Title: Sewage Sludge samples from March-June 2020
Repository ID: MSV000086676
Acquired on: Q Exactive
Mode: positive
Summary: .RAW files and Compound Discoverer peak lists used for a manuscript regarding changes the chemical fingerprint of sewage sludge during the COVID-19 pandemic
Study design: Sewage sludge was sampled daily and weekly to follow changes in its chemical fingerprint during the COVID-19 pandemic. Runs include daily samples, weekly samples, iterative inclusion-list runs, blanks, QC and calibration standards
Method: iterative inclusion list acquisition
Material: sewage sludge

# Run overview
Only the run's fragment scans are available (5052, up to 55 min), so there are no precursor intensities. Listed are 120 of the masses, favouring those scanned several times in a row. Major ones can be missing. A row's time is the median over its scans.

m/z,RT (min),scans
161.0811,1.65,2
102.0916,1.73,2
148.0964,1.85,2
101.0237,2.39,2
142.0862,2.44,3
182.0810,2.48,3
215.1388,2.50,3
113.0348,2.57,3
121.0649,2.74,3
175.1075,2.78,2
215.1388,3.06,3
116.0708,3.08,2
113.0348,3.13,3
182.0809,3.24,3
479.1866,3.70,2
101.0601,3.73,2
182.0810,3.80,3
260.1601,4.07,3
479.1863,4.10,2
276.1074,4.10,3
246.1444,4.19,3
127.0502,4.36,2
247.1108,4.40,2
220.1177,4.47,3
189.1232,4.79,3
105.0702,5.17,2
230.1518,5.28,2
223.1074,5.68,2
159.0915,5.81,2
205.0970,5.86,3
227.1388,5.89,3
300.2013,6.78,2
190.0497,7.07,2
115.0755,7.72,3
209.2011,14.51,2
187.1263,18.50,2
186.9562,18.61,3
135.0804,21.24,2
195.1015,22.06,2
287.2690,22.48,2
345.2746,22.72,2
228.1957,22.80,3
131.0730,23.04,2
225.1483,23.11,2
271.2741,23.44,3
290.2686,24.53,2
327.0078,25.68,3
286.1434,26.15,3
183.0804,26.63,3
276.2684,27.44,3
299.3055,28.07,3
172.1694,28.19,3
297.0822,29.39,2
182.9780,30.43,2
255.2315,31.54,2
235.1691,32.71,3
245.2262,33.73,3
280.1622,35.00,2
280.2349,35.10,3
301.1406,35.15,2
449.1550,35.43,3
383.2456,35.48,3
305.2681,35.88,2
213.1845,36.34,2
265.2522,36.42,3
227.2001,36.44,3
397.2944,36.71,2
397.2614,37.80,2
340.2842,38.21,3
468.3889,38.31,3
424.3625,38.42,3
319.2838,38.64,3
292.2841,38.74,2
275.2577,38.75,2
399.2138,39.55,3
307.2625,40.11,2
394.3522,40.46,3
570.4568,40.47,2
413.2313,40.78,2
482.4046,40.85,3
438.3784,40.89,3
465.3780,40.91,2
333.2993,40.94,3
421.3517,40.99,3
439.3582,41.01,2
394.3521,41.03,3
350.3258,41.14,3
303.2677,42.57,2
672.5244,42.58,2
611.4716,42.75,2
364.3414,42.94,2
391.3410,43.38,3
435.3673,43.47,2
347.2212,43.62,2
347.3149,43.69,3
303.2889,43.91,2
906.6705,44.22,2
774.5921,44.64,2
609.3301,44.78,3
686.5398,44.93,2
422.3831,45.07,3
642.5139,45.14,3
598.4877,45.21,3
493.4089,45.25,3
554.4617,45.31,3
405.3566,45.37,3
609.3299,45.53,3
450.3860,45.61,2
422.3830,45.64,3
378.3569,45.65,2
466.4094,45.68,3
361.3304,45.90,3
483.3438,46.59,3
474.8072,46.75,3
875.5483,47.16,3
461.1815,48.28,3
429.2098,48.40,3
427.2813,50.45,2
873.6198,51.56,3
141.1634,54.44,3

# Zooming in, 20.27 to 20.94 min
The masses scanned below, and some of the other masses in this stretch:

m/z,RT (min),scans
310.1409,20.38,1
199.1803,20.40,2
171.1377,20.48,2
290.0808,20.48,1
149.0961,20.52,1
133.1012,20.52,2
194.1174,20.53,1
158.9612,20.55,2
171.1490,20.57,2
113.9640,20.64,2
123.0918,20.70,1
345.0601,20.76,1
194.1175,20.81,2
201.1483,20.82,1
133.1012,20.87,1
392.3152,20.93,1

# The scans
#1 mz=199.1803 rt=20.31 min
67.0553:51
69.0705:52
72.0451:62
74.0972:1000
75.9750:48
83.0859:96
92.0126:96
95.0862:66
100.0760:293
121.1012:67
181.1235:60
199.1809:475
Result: Likely formula C11H22N2O ([M+H]+, ion C11H23N2O+). Confidence 0.94.
Peak formulas, by exact mass: 67.0553 C5H7+ loss of C6H16N2O; 69.0705 C5H9+ loss of C6H14N2O; 72.0451 C3H6NO+ loss of C8H17N; 74.0972 C4H12N+ loss of C7H11NO; 83.0859 C6H11+ loss of C5H12N2O; 95.0862 C7H11+ loss of C4H12N2O; 100.0760 C5H10NO+ loss of C6H13N; 121.1012 C9H13+; 199.1809 C11H23N2O+ precursor
Structure candidates for C11H22N2O [M+H]+, most likely first: 3-cyclohexyl-1,1-diethylurea, CCN(CC)C(=O)NC1CCCCC1: 0.20; something else: 0.80

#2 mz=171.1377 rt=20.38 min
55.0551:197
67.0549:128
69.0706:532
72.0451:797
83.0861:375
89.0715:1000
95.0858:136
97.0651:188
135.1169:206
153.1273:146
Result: Likely formula C10H18O2 ([M+H]+, ion C10H19O2+). Confidence 0.99.
Peak formulas, by exact mass: 55.0551 C4H7+ loss of C6H12O2; 67.0549 C5H7+ loss of C5H12O2; 69.0706 C5H9+ loss of C5H10O2; 83.0861 C6H11+ loss of C4H8O2; 95.0858 C7H11+ loss of C3H8O2; 97.0651 C6H9O+ loss of C4H10O; 135.1169 C10H15+ loss of 2 H2O; 153.1273 C10H17O+ loss of H2O
Structure candidates for C10H18O2 [M+H]+, most likely first: 3-hexenyl butyrate, CCC=CCCOC(=O)CCC: 0.24; delta-Decalactone, CCCCCC1CCCC(=O)O1: 0.10; Citronellic acid, CC(C)=CCCC(C)CC(=O)O: 0.06; 3Z-Hexenyl isobutyrate, CCC=CCCOC(=O)C(C)C: 0.04; something else: 0.56

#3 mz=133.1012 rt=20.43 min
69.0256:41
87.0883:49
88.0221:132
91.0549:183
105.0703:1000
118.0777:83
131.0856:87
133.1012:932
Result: The ion is C10H13+. Confidence 1.00.
Peak formulas, by exact mass: 91.0549 C7H7+ loss of C3H6; 105.0703 C8H9+ loss of C2H4; 133.1012 C10H13+ precursor

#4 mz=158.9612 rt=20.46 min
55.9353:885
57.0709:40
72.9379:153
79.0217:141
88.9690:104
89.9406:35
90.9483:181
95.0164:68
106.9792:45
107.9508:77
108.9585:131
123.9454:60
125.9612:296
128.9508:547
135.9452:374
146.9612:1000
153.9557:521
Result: Likely inorganic or metal-containing ion. Confidence 0.80.

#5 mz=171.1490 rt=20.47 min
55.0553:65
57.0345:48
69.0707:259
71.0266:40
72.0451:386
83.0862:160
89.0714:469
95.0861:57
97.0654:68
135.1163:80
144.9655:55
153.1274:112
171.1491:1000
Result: Tentatively 3-Cyclohexyl-1,1-dimethylurea, CN(C)C(=O)NC1CCCCC1 (C9H18N2O, [M+H]+). Confidence 0.59.
Peak formulas, by exact mass: 55.0553 C4H7+ loss of C5H12N2O; 57.0345 C3H5O+ loss of C6H14N2; 69.0707 C5H9+ loss of C4H10N2O; 72.0451 C3H6NO+ loss of C6H13N; 83.0862 C6H11+ loss of C3H8N2O; 89.0714 C3H9N2O+ loss of C6H10; 95.0861 C7H11+ loss of C2H8N2O; 97.0654 C6H9O+ loss of C3H10N2; 171.1491 C9H19N2O+ precursor
Structure candidates for C9H18N2O [M+H]+, most likely first: 3-Cyclohexyl-1,1-dimethylurea, CN(C)C(=O)NC1CCCCC1: 0.59; something else: 0.41

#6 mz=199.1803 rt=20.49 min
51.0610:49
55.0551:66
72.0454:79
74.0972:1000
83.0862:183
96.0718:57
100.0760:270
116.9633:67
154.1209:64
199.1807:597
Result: Likely formula C11H22N2O ([M+H]+, ion C11H23N2O+). Confidence 0.95.
Peak formulas, by exact mass: 55.0551 C4H7+ loss of C7H16N2O; 72.0454 C3H6NO+ loss of C8H17N; 74.0972 C4H12N+ loss of C7H11NO; 83.0862 C6H11+ loss of C5H12N2O; 100.0760 C5H10NO+ loss of C6H13N; 199.1807 C11H23N2O+ precursor
Structure candidates for C11H22N2O [M+H]+, most likely first: 3-cyclohexyl-1,1-diethylurea, CCN(CC)C(=O)NC1CCCCC1: 0.20; something else: 0.80

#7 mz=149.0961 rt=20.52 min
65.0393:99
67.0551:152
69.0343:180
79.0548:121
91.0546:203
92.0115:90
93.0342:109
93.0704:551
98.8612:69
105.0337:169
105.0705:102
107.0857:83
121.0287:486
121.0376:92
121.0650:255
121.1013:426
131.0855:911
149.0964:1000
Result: The ion is C10H13O+. Confidence 1.00.
Peak formulas, by exact mass: 65.0393 C5H5+ loss of C5H8O; 67.0551 C5H7+ loss of C5H6O; 69.0343 C4H5O+ loss of C6H8; 79.0548 C6H7+ loss of C4H6O; 91.0546 C7H7+ loss of C3H6O; 93.0342 C6H5O+ loss of C4H8; 93.0704 C7H9+ loss of C3H4O; 105.0337 C7H5O+ loss of C3H8; 105.0705 C8H9+ loss of C2H4O; 107.0857 C8H11+ loss of C2H2O; 121.0650 C8H9O+ loss of C2H4; 121.1013 C9H13+ loss of CO; 131.0855 C10H11+ loss of H2O; 149.0964 C10H13O+ precursor

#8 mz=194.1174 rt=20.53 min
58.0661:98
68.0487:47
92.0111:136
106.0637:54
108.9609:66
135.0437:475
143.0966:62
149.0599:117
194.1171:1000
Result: Likely formula C11H15NO2 ([M+H]+, ion C11H16NO2+). Confidence 0.95.
Peak formulas, by exact mass: 58.0661 C3H8N+ loss of C8H8O2; 68.0487 C4H6N+ loss of C7H10O2; 135.0437 C8H7O2+ loss of C3H9N; 149.0599 C9H9O2+ loss of C2H7N; 194.1171 C11H16NO2+ precursor

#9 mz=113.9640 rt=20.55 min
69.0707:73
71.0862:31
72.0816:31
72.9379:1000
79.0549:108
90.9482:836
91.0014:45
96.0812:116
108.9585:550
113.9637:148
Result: Reads as iron adduct ion (FeC2H4NO+). Confidence 0.97.

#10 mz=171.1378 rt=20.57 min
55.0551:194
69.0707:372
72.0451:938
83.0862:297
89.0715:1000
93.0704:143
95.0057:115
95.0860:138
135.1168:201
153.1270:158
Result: Likely formula C10H18O2 ([M+H]+, ion C10H19O2+).

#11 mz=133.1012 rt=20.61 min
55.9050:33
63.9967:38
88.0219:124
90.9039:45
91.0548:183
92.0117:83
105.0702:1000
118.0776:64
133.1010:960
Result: The ion is C10H13+. Confidence 1.00.
Peak formulas, by exact mass: 91.0548 C7H7+ loss of C3H6; 105.0702 C8H9+ loss of C2H4; 133.1010 C10H13+ precursor

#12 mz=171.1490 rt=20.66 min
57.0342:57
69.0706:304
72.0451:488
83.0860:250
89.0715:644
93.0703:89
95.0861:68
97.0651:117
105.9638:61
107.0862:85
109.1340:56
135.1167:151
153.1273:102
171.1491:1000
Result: Tentatively 3-Cyclohexyl-1,1-dimethylurea, CN(C)C(=O)NC1CCCCC1 (C9H18N2O, [M+H]+). Confidence 0.59.
Peak formulas, by exact mass: 57.0342 C3H5O+ loss of C6H14N2; 69.0706 C5H9+ loss of C4H10N2O; 72.0451 C3H6NO+ loss of C6H13N; 83.0860 C6H11+ loss of C3H8N2O; 89.0715 C3H9N2O+ loss of C6H10; 93.0703 C7H9+; 95.0861 C7H11+ loss of C2H8N2O; 97.0651 C6H9O+ loss of C3H10N2; 107.0862 C8H11+; 171.1491 C9H19N2O+ precursor
Structure candidates for C9H18N2O [M+H]+, most likely first: 3-Cyclohexyl-1,1-dimethylurea, CN(C)C(=O)NC1CCCCC1: 0.59; something else: 0.41

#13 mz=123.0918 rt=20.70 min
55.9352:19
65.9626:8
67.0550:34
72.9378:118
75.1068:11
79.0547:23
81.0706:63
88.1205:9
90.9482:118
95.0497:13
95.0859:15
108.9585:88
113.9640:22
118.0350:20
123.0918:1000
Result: Ion formula probably C7H11N2+. The call may need more than this one scan.

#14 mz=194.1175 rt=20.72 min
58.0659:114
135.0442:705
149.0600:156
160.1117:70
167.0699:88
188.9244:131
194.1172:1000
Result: The ion is C11H16NO2+. Confidence 0.99.
Peak formulas, by exact mass: 58.0659 C3H8N+ loss of C8H8O2; 135.0442 C8H7O2+ loss of C3H9N; 149.0600 C9H9O2+ loss of C2H7N; 194.1172 C11H16NO2+ precursor
Structure candidates for C11H15NO2 [M+H]+, most likely first: 3,4-Methylenedioxy-N-methylamphetamine (MDMA), CNC(C)Cc1ccc2c(c1)OCO2: 0.41; 1,3-Benzodioxolylbutanamine, CCC(N)Cc1ccc2c(c1)OCO2: 0.07; Lobivine, CN(C)CCc1ccc2c(c1)OCO2: 0.06; 3,4-Methylenedioxyphentermine, CC(C)(N)Cc1ccc2c(c1)OCO2: 0.04; something else: 0.42

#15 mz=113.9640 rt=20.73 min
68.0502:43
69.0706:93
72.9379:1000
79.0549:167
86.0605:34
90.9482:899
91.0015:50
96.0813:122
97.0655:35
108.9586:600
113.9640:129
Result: Reads as iron adduct ion (FeC2H4NO+). Confidence 0.97.

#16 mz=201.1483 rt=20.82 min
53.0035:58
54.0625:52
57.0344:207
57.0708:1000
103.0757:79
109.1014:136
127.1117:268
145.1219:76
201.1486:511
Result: The ion is C11H21O3+. Confidence 1.00.
Peak formulas, by exact mass: 57.0344 C3H5O+ loss of C8H16O2; 57.0708 C4H9+ loss of C7H12O3; 103.0757 C5H11O2+ loss of C6H10O; 109.1014 C8H13+ loss of C3H8O3; 127.1117 C8H15O+ loss of C3H6O2; 145.1219 C8H17O2+ loss of C3H4O; 201.1486 C11H21O3+ precursor

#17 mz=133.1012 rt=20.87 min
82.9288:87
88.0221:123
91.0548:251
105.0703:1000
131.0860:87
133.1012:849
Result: The ion is C10H13+. Confidence 1.00.
Peak formulas, by exact mass: 91.0548 C7H7+ loss of C3H6; 105.0703 C8H9+ loss of C2H4; 133.1012 C10H13+ precursor

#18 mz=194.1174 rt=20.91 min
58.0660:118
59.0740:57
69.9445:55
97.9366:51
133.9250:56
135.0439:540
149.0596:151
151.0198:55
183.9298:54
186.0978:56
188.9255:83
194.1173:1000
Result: The ion is C11H16NO2+. Confidence 0.99.
Peak formulas, by exact mass: 58.0660 C3H8N+ loss of C8H8O2; 135.0439 C8H7O2+ loss of C3H9N; 149.0596 C9H9O2+ loss of C2H7N; 194.1173 C11H16NO2+ precursor
Structure candidates for C11H15NO2 [M+H]+, most likely first: 3,4-Methylenedioxy-N-methylamphetamine (MDMA), CNC(C)Cc1ccc2c(c1)OCO2: 0.40; 1,3-Benzodioxolylbutanamine, CCC(N)Cc1ccc2c(c1)OCO2: 0.07; Lobivine, CN(C)CCc1ccc2c(c1)OCO2: 0.06; 3,4-Methylenedioxyphentermine, CC(C)(N)Cc1ccc2c(c1)OCO2: 0.04; something else: 0.43

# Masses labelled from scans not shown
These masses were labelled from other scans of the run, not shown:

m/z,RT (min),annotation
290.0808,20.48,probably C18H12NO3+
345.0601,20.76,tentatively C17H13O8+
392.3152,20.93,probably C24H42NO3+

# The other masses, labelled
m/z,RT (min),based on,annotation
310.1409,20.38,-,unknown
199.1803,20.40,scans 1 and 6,probably C11H22N2O [M+H]+
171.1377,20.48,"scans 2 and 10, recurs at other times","probably C10H18O2 [M+H]+ (perhaps background, or a peak's tail)"
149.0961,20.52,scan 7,C10H13O+
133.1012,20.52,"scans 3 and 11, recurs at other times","C10H13+ (perhaps background, or a peak's tail)"
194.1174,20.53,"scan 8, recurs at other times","probably C11H15NO2 [M+H]+ (perhaps background, or a peak's tail)"
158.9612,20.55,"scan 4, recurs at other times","probably an inorganic or metal-containing ion (perhaps background, or a peak's tail)"
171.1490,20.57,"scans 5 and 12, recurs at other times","tentatively 3-Cyclohexyl-1,1-dimethylurea, C9H18N2O [M+H]+ (perhaps background, or a peak's tail)"
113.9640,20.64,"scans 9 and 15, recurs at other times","probably an iron adduct ion (perhaps background, or a peak's tail)"
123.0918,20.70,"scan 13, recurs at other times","tentatively C7H11N2+ (perhaps background, or a peak's tail)"
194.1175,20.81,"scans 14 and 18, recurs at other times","C11H16NO2+ (perhaps background, or a peak's tail)"
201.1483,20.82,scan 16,C11H21O3+
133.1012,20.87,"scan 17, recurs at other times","C10H13+ (perhaps background, or a peak's tail)"